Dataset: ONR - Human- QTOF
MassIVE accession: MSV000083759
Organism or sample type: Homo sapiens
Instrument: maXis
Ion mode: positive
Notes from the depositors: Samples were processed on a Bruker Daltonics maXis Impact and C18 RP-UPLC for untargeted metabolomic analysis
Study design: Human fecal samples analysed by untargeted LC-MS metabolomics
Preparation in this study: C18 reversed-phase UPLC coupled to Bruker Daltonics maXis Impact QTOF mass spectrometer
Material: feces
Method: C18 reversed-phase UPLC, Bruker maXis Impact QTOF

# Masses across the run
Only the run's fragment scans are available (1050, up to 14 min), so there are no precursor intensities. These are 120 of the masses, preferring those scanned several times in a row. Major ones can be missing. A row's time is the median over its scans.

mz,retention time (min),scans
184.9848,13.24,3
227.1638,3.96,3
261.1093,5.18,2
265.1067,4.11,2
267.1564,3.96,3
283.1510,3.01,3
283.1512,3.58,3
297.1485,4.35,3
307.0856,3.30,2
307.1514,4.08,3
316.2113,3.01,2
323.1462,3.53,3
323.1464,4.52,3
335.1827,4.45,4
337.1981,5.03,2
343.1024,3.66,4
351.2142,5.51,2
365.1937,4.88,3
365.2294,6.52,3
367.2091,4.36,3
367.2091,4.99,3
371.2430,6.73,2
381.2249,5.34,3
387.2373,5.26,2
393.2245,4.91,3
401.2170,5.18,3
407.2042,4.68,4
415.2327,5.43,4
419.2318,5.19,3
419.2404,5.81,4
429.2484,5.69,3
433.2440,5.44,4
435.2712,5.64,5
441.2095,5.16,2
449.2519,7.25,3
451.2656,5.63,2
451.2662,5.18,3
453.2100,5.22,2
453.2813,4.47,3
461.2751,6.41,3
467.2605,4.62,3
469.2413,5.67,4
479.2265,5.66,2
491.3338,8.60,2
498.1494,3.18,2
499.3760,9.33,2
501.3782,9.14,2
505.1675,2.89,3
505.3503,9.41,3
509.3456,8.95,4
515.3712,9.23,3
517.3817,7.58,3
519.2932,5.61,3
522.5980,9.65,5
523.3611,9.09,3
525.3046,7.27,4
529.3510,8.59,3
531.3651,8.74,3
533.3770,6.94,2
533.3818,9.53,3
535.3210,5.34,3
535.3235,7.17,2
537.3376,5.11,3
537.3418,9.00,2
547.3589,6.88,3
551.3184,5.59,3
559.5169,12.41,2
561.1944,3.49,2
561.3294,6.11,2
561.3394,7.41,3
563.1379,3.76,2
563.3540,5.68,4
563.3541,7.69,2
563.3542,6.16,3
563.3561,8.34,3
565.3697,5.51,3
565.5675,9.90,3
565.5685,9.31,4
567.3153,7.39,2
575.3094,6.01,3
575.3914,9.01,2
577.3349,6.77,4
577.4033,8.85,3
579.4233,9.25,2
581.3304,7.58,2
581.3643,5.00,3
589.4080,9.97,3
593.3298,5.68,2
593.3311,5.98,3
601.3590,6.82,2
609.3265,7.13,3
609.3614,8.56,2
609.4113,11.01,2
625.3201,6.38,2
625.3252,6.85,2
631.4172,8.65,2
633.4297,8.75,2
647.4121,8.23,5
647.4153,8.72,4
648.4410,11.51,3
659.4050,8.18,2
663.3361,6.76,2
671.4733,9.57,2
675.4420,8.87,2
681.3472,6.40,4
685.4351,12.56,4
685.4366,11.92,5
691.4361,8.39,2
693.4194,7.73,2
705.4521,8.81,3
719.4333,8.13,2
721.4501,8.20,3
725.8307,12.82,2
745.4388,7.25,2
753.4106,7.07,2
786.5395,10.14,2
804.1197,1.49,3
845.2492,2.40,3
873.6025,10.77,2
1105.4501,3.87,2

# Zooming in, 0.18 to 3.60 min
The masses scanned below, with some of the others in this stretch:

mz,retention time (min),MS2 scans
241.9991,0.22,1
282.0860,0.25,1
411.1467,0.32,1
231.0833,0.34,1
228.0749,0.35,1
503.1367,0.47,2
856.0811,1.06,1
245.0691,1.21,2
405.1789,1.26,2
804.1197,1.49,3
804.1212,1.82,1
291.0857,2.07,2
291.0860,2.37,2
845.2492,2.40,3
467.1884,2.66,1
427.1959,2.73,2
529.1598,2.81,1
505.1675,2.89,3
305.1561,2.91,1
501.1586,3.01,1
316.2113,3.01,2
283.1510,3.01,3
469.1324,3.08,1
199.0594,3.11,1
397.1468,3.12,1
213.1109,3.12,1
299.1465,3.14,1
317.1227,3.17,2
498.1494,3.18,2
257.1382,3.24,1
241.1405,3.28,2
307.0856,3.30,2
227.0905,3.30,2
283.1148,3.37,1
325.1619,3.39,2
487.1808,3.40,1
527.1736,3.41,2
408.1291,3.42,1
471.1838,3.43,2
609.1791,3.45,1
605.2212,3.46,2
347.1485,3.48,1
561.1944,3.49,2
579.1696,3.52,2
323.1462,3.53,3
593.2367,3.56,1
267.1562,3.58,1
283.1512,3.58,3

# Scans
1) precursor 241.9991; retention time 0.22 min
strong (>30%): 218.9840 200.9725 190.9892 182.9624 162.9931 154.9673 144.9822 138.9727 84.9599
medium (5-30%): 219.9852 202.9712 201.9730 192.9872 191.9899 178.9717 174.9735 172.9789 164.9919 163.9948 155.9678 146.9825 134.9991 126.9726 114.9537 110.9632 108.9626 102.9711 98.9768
Reads as inorganic or metal-containing ion. (p = 0.80)

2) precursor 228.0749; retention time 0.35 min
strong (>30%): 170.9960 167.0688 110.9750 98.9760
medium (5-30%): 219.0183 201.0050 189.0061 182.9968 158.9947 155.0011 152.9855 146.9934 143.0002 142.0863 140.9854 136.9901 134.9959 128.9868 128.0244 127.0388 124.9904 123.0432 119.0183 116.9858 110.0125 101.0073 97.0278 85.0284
Likely calcium adduct ion: CaC5H18NO6+. (p = 0.59)

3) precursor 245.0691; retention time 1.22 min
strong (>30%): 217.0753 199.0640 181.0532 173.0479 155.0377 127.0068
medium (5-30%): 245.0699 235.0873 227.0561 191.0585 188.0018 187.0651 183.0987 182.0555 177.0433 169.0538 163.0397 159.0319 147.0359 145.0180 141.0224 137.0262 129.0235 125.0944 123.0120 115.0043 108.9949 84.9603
Losses from the precursor: CH2O2 to 199.0640, CH2O2 + H2O to 181.0532. Tentative formulas, best first: C8H13N4O3S+ 0.54. The first would be C8H12N4O3S as [M+H]+. If C8H13N4O3S+: fragments: 217.0753 C7H13N4O2S+, 199.0640 C7H11N4OS+, 191.0585 C5H11N4O2S+, 187.0651 C6H11N4OS+, 181.0532 C7H9N4S+, 177.0433 C4H9N4O2S+, 173.0479 C5H9N4OS+, 169.0538 C6H9N4S+, 155.0377 C5H7N4S+, 141.0224 C4H5N4S+, 137.0262 C4H9O3S+, 123.0120 C3H7O3S+, 108.9949 C2H5O3S+.

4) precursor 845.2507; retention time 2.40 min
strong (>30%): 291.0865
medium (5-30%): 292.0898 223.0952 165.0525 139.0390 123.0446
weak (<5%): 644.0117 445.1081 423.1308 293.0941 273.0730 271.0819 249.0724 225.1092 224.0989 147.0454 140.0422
Ion formula C40H45O20+; adduct and structure open. (p = 0.94).
Peaks: 123.0446 C7H7O2+ | 139.0390 C7H7O3+ | 223.0952 C12H15O4+ | 291.0865 C15H15O6+

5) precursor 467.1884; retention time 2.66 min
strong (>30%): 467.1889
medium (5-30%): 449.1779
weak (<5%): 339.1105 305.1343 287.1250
Ion formula C21H32NaO10+; adduct and structure open. (p = 0.94).
Peaks: 287.1250 C15H20NaO4+ loss of C6H12O6 | 305.1343 C15H22NaO5+ loss of C6H10O5 | 449.1779 C21H30NaO9+ loss of H2O | 467.1889 C21H32NaO10+ (precursor)
Ranked candidates for C21H32O10 [M+Na]+: C=C1C(=O)OC2C1CCC1(C)C(O)CCC(O)(COC3OC(CO)C(O)C(O)C3O)C21 0.14 | CC1C2(O)OC34CCC(C)C3(CC(=O)OCC14C)C2OC1OC(CO)C(O)C(O)C1O 0.07 | something else 0.79

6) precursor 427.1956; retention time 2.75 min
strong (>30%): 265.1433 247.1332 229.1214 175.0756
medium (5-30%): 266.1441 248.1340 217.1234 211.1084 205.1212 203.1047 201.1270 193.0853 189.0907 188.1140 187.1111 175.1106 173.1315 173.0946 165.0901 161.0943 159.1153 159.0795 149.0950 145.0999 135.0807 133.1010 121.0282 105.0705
C21H31O9+; most likely C21H30O9 as [M+H]+. No structure assigned. (p = 0.89).
Peaks: 105.0705 C8H9+ | 121.0282 C7H5O2+ | 133.1010 C10H13+ | 135.0807 C9H11O+ | 145.0999 C11H13+ | 149.0950 C10H13O+ | 159.0795 C11H11O+ | 165.0901 C10H13O2+ | 173.0946 C12H13O+ | 173.1315 C13H17+ | 175.0756 C11H11O2+ | 175.1106 C12H15O+ | 187.1111 C13H15O+ | 189.0907 C12H13O2+ | 193.0853 C11H13O3+ | 201.1270 C14H17O+ | 205.1212 C13H17O2+ | 217.1234 C14H17O2+ | 229.1214 C15H17O2+ loss of C6H14O7 | 247.1332 C15H19O3+ loss of C6H12O6 | 265.1433 C15H21O4+ loss of C6H10O5

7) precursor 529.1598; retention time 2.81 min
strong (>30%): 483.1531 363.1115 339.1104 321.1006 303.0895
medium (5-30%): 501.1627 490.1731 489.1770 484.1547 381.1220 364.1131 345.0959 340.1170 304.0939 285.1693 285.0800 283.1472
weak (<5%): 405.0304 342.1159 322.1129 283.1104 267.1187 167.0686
Losses from the precursor: CH2O2 to 483.1531. Tentative formulas, best first: C29H25N2O8+ 0.38.

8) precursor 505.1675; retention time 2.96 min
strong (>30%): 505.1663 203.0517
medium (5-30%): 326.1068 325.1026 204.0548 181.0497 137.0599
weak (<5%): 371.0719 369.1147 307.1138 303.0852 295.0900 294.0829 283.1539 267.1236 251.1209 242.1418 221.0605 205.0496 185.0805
Tentatively Hovetrichoside A, COc1cc(C(CO)C(OC2OC(CO)C(O)C(O)C2O)c2ccc(O)c(OC)c2)ccc1O or a related isomer (C23H30O11, [M+Na]+). (p = 0.61). Likely class: Stilbenes.
Peaks: 137.0599 C8H9O2+ | 181.0497 C9H9O4+ | 185.0805 C9H13O4+ | 203.0517 C6H12NaO6+ | 325.1026 C17H18NaO5+ loss of C6H12O6 | 505.1663 C23H30NaO11+ (precursor)

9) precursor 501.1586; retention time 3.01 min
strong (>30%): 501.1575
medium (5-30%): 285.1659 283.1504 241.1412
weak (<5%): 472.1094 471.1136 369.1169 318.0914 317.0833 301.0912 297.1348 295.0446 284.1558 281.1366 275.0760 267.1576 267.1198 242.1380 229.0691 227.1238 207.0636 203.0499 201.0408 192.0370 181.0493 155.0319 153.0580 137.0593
C20H30NaO13+; most likely C20H30O13 as [M+Na]+. No structure assigned. (p = 0.81).
Peaks: 137.0593 C8H9O2+ | 155.0319 C5H8NaO4+ | 181.0493 C9H9O4+ | 201.0408 C8H9O6+ | 227.1238 C10H20NaO4+ | 241.1412 C11H22NaO4+ | 267.1198 C12H20NaO5+ | 275.0760 C11H15O8+ | 283.1504 C13H24NaO5+ | 285.1659 C13H26NaO5+ | 297.1348 C15H21O6+ | 317.0833 C11H18NaO9+ loss of C9H12O4 | 471.1136 C18H24NaO13+ loss of C2H6 | 501.1575 C20H30NaO13+ (precursor)

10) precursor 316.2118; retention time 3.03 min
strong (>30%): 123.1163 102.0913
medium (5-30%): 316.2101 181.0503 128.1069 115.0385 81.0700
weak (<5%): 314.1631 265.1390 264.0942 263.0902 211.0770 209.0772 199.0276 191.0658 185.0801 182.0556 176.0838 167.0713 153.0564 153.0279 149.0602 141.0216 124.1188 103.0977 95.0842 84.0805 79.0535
C16H30NO5+; most likely C16H29NO5 as [M+H]+. No structure assigned. (p = 0.88).
Peaks: 81.0700 C6H9+ | 84.0805 C5H10N+ | 102.0913 C5H12NO+ | 115.0385 C5H7O3+ | 123.1163 C9H15+ loss of C7H15NO5 | 128.1069 C7H14NO+ loss of C9H16O4 | 316.2101 C16H30NO5+ (precursor)
Ranked candidates for C16H29NO5 [M+H]+: COC(=O)CCC(=O)OCCN1C(C)(C)CC(O)CC1(C)C 0.11 | CC1(C)CC(OC(=O)CCCC(=O)O)CC(C)(C)N1CCO (in silico) 0.03 | COC(=O)CCC(=O)OC1CC(C)(C)N(CCO)C(C)(C)C1 (in silico) 0.03 | something else 0.83

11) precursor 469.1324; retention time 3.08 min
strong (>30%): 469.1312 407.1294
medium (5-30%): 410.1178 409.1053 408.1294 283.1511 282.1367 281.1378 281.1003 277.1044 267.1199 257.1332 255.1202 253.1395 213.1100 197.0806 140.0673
Tentatively COc1cc(OC2OC(COC(=O)CC(C)(O)CC(=O)O)C(O)C(O)C2O)ccc1O or a related isomer (C19H26O12, [M+Na]+). This scan alone may not settle the call. (p = 0.60).
Peaks: 197.0806 C10H13O4+ | 213.1100 C9H18NaO4+ | 253.1395 C12H22NaO4+ | 255.1202 C11H20NaO5+ | 267.1199 C12H20NaO5+ | 277.1044 C13H18NaO5+ loss of C6H8O7 | 407.1294 C18H24NaO9+ loss of CH2O3 | 469.1312 C19H26NaO12+ (precursor)

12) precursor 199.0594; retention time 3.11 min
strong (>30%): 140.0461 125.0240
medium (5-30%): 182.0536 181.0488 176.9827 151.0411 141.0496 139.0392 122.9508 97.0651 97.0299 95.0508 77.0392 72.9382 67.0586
[M+H]+ of C9H10O5, probably Syringic acid, COc1cc(C(=O)O)cc(OC)c1O. (p = 0.72).
Peaks: 77.0392 C6H5+ phenyl | 97.0651 C6H9O+ loss of C3H2O4 | 125.0240 C6H5O3+ loss of C3H6O2 | 139.0392 C7H7O3+ loss of C2H4O2 | 140.0461 C7H8O3+• | 181.0488 C9H9O4+ loss of H2O
Ranked candidates for C9H10O5 [M+H]+: Syringic acid, COc1cc(C(=O)O)cc(OC)c1O 0.72 | something else 0.28

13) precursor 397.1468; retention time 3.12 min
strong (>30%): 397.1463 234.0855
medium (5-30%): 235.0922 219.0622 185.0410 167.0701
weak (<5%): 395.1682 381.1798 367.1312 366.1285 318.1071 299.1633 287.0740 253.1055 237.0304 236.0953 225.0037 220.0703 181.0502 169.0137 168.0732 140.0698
Tentatively Dihydrosyringin, COc1cc(CCCO)cc(OC)c1OC1OC(CO)C(O)C(O)C1O or a related isomer (C17H26O9, [M+Na]+). (p = 0.50).
Peaks: 167.0701 C9H11O3+ | 185.0410 C6H10NaO5+ | 219.0622 C10H12NaO4+ loss of C7H14O5 | 234.0855 C11H15NaO4+• | 235.0922 C11H16NaO4+ loss of C6H10O5 | 397.1463 C17H26NaO9+ (precursor)
Ranked candidates for C17H26O9 [M+Na]+: Dihydrosyringin, COc1cc(CCCO)cc(OC)c1OC1OC(CO)C(O)C(O)C1O 0.41 | something else 0.59

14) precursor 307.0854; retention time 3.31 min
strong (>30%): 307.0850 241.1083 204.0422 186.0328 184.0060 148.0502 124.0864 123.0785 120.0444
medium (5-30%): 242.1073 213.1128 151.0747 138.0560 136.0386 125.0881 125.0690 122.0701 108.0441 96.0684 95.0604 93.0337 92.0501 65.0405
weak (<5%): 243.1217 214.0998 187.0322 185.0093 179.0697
[M+H]+ of C13H14N4O3S, probably Cc1cc(C)nc(NS(=O)(=O)c2ccc(NC=O)cc2)n1. (p = 0.72). Likely class: Benzene and substituted derivatives.
Peaks: 92.0501 C6H6N+ | 93.0337 C6H5O+ | 95.0604 C5H7N2+ | 108.0441 C6H6NO+ loss of C7H9N3O2S | 120.0444 C7H6NO+ from *c1ccc(NC=O)cc1 | 122.0701 C6H8N3+ from *Nc1nc(C)cc(C)n1 | 123.0785 C6H9N3+• | 124.0864 C6H10N3+ from *Nc1nc(C)cc(C)n1 | 136.0386 C7H6NO2+ loss of C6H9N3OS | 138.0560 C7H8NO2+ loss of C6H7N3OS | 148.0502 C7H6N3O+ loss of C6H9NO2S | 151.0747 C9H11O2+ loss of C4H4N4OS | 179.0697 C10H11O3+ loss of C3H4N4S | 184.0060 C7H6NO3S+ from *S(=O)(=O)c1ccc(NC=O)cc1 | 186.0328 C6H8N3O2S+ from *S(=O)(=O)Nc1nc(C)cc(C)n1 | 187.0322 C10H7N2S+ loss of C3H8N2O3 | 204.0422 C6H10N3O3S+ loss of C7H5N | 213.1128 C12H13N4+ loss of CH2O3S | 241.1083 C13H13N4O+ loss of H2O2S | 307.0850 C13H15N4O3S+ (precursor)
Ranked candidates for C13H14N4O3S [M+H]+: Cc1cc(C)nc(NS(=O)(=O)c2ccc(NC=O)cc2)n1 0.72 | something else 0.28

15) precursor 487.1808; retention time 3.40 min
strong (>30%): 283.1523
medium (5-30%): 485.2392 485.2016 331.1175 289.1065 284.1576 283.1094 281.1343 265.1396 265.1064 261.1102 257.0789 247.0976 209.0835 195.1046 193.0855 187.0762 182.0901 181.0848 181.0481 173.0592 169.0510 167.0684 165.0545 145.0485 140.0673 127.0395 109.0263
Best ion formula, uncertain: C22H31O12+. (p = 0.80).
Peaks: 127.0395 C6H7O3+ | 145.0485 C6H9O4+ | 165.0545 C9H9O3+ | 173.0592 C11H9O2+ | 181.0481 C9H9O4+ | 181.0848 C10H13O3+ | 187.0762 C12H11O2+ | 193.0855 C11H13O3+ | 247.0976 C14H15O4+ | 257.0789 C15H13O4+ | 261.1102 C15H17O4+ | 265.1064 C14H17O5+ | 283.1523 C15H23O5+ | 289.1065 C16H17O5+ loss of C6H14O7

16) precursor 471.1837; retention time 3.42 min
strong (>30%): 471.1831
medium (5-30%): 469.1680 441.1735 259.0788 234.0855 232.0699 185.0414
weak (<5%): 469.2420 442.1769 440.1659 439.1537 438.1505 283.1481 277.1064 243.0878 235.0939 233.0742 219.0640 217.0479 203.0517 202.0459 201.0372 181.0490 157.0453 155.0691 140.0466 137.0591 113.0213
Best ion formula, uncertain: C20H32NaO11+. (p = 0.58).
Peaks: 113.0213 C3H6NaO3+ | 155.0691 C8H11O3+ | 181.0490 C9H9O4+ | 185.0414 C6H10NaO5+ | 201.0372 C6H10NaO6+ | 203.0517 C6H12NaO6+ | 232.0699 C11H13NaO4+• | 234.0855 C11H15NaO4+• | 235.0939 C11H16NaO4+ | 243.0878 C11H15O6+ | 259.0788 C9H16NaO7+ | 277.1064 C13H18NaO5+ loss of C7H14O6 | 439.1537 C19H28NaO10+ loss of CH4O | 440.1659 C19H29NaO10+• | 441.1735 C19H30NaO10+ loss of CH2O | 471.1831 C20H32NaO11+ (precursor)
Ranked candidates for C20H32O11 [M+Na]+: COc1cc(CCCO)cc(OC)c1OC(CO)COC1OC(CO)C(O)C(O)C1O (in silico) 0.11 | COc1cc(OC(CO)COC2OC(CO)C(O)C(O)C2O)c(OC)cc1CCCO 0.09 | something else 0.80

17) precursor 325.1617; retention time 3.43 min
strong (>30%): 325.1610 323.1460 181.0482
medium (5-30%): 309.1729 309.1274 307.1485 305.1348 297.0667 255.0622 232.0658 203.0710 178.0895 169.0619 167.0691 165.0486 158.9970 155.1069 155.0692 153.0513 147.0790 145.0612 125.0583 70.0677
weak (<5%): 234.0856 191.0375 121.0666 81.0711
Best ion formula, uncertain: C15H26NaO6+. This scan alone may not settle the call.

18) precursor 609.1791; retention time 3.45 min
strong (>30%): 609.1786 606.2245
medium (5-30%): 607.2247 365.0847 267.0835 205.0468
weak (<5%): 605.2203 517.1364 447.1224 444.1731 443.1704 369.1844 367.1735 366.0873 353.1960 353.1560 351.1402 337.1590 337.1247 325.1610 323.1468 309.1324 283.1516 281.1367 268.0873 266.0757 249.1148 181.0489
C26H34NaO15+; most likely C26H34O15 as [M+Na]+. No structure assigned.

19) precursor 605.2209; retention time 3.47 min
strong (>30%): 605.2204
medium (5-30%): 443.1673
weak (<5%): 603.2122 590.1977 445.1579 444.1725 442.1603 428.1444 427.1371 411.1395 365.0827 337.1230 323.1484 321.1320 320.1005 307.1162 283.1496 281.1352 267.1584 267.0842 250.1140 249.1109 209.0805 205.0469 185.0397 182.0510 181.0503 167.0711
C28H38NaO13+; most likely C28H38O13 as [M+Na]+. No structure assigned. (p = 0.99).
Peaks: 167.0711 C9H11O3+ | 181.0503 C9H9O4+ | 205.0469 C9H10NaO4+ | 281.1352 C13H22NaO5+ | 365.0827 C15H18NaO9+ | 411.1395 C21H24NaO7+ loss of C7H14O6 | 427.1371 C21H24NaO8+ loss of C7H14O5 | 442.1603 C22H27NaO8+• | 443.1673 C22H28NaO8+ loss of C6H10O5 | 605.2204 C28H38NaO13+ (precursor)
Ranked candidates for C28H38O13 [M+Na]+: Lyoniresinol 9'-glucoside, COc1cc(C2c3c(cc(OC)c(O)c3OC)CC(CO)C2COC2OC(CO)C(O)C(O)C2O)cc(OC)c1O 0.21 | 5,5'-Dimethoxylariciresinol 4-O-glucoside, COc1cc(CC2COC(c3cc(OC)c(OC4OC(CO)C(O)C(O)C4O)c(OC)c3)C2CO)cc(OC)c1O 0.12 | Tortoside B (Manglieside E), COc1cc(C2OCC(Cc3cc(OC)c(OC4OC(CO)C(O)C(O)C4O)c(OC)c3)C2CO)cc(OC)c1O 0.10 | COc1cc(C2CC(CO)C(Cc3cc(OC)c(OC4OC(CO)C(O)C(O)C4O)c(OC)c3)O2)cc(OC)c1O 0.07 | something else 0.50

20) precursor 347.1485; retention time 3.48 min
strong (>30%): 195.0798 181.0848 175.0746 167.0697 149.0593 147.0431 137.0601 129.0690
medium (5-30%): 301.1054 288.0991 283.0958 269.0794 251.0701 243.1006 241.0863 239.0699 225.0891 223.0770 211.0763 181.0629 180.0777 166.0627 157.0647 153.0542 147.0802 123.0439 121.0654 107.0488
C19H23O6+; most likely C19H22O6 as [M+H]+. No structure assigned. (p = 0.95).
Peaks: 107.0488 C7H7O+ | 121.0654 C8H9O+ | 123.0439 C7H7O2+ | 129.0690 C10H9+ | 137.0601 C8H9O2+ | 147.0431 C9H7O2+ | 147.0802 C10H11O+ | 149.0593 C9H9O2+ loss of C10H14O4 | 153.0542 C8H9O3+ loss of C11H14O3 | 157.0647 C11H9O+ loss of C8H14O5 | 166.0627 C9H10O3+• | 167.0697 C9H11O3+ loss of C10H12O3 | 175.0746 C11H11O2+ loss of C8H12O4 | 180.0777 C10H12O3+• | 181.0848 C10H13O3+ loss of C9H10O3 | 195.0798 C14H11O+ loss of C5H12O5 | 211.0763 C14H11O2+ loss of C5H12O4 | 225.0891 C15H13O2+ loss of C4H10O4 | 241.0863 C15H13O3+ loss of C4H10O3 | 243.1006 C15H15O3+ loss of C4H8O3 | 251.0701 C16H11O3+ | 269.0794 C16H13O4+ | 283.0958 C17H15O4+ | 288.0991 C16H16O5+• | 301.1054 C17H17O5+ loss of C2H6O

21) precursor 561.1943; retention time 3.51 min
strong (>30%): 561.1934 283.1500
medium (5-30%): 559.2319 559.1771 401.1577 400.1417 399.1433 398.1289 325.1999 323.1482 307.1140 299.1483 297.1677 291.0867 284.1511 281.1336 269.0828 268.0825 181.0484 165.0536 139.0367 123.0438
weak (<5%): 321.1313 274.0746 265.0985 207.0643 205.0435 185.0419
Best ion formula, uncertain: C26H34NaO12+. (p = 0.83).
Peaks: 123.0438 C7H7O2+ | 139.0367 C5H8NaO3+ | 165.0536 C9H9O3+ | 181.0484 C9H9O4+ | 185.0419 C6H10NaO5+ | 207.0643 C11H11O4+ | 291.0867 C15H15O6+ | 307.1140 C14H20NaO6+ | 561.1934 C26H34NaO12+ (precursor)

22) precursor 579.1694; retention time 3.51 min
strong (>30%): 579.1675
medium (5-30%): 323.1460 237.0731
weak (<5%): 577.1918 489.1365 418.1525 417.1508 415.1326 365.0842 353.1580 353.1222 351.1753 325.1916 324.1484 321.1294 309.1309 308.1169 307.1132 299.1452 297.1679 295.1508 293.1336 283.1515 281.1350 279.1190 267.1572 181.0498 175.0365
C25H32NaO14+; most likely C25H32O14 as [M+Na]+. No structure assigned. (p = 0.93).
Peaks: 175.0365 C8H8NaO3+ | 181.0498 C9H9O4+ | 237.0731 C10H14NaO5+ | 279.1190 C13H20NaO5+ | 281.1350 C13H22NaO5+ | 295.1508 C14H24NaO5+ | 299.1452 C13H24NaO6+ | 321.1294 C15H22NaO6+ | 351.1753 C17H28NaO6+ | 579.1675 C25H32NaO14+ (precursor)
Ranked candidates for C25H32O14 [M+Na]+: COc1cc(C(O)C(O)CO)ccc1OC1OC(COC(=O)c2cc(OC)c(O)c(OC)c2)C(O)C(O)C1O (in silico) 0.18 | something else 0.82

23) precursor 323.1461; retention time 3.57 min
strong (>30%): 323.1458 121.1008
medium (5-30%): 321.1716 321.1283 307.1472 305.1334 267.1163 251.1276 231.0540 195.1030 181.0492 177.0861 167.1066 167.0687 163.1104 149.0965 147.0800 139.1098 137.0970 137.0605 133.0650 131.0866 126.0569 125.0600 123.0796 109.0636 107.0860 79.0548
Best ion formula, uncertain: C15H24NaO6+. This scan alone may not settle the call. (p = 0.83).
Peaks: 79.0548 C6H7+ | 107.0860 C8H11+ | 121.1008 C9H13+ | 123.0796 C8H11O+ | 125.0600 C7H9O2+ loss of C8H15NaO4 | 131.0866 C10H11+ | 133.0650 C9H9O+ | 137.0605 C8H9O2+ loss of C7H15NaO4 | 137.0970 C9H13O+ loss of C6H11NaO5 | 139.1098 C7H16NaO+ loss of C8H8O5 | 147.0800 C10H11O+ | 149.0965 C10H13O+ loss of C5H11NaO5 | 167.0687 C7H12NaO3+ loss of C8H12O3 | 167.1066 C10H15O2+ loss of C5H9NaO4 | 181.0492 C9H9O4+ | 251.1276 C14H19O4+ | 305.1334 C15H22NaO5+ loss of H2O | 323.1458 C15H24NaO6+ (precursor)

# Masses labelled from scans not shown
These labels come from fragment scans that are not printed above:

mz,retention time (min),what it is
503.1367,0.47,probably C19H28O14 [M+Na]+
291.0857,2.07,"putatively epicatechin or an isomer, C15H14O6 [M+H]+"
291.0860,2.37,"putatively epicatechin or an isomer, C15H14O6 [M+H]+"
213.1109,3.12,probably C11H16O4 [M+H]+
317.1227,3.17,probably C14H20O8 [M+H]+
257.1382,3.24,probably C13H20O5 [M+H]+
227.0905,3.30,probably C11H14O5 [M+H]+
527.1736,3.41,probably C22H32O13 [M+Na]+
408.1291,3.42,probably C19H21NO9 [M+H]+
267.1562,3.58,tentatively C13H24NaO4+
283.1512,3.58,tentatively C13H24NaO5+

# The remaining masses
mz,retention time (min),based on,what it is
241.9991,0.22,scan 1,probably an inorganic or metal-containing ion
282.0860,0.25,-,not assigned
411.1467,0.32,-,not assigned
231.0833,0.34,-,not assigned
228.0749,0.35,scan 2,probably a calcium adduct ion
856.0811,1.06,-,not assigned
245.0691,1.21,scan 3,not assigned
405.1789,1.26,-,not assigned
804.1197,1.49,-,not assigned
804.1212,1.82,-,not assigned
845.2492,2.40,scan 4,C40H45O20+
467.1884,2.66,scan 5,C21H32NaO10+
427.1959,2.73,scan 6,probably C21H30O9 [M+H]+
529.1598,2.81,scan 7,not assigned
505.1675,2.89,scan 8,"tentatively Hovetrichoside A or an isomer, C23H30O11 [M+Na]+"
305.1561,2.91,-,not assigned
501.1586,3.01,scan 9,probably C20H30O13 [M+Na]+
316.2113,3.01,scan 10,probably C16H29NO5 [M+H]+
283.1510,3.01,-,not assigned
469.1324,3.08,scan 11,"tentatively COc1cc(OC2OC(COC(=O)CC(C)(O)CC(=O)O)C(O)C(O)C2O)ccc1O or an isomer, C19H26O12 [M+Na]+"
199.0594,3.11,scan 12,"likely Syringic acid, C9H10O5 [M+H]+"
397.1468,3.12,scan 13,"tentatively Dihydrosyringin or an isomer, C17H26O9 [M+Na]+"
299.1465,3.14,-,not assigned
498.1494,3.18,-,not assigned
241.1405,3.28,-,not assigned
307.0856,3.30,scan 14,"likely Cc1cc(C)nc(NS(=O)(=O)c2ccc(NC=O)cc2)n1, C13H14N4O3S [M+H]+"
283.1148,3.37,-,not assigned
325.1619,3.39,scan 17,tentatively C15H26NaO6+
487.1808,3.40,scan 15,tentatively C22H31O12+
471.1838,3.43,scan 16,tentatively C20H32NaO11+
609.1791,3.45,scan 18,probably C26H34O15 [M+Na]+
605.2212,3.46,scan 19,probably C28H38O13 [M+Na]+
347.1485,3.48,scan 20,probably C19H22O6 [M+H]+
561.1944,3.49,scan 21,tentatively C26H34NaO12+
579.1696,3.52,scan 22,probably C25H32O14 [M+Na]+
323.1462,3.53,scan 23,tentatively C15H24NaO6+
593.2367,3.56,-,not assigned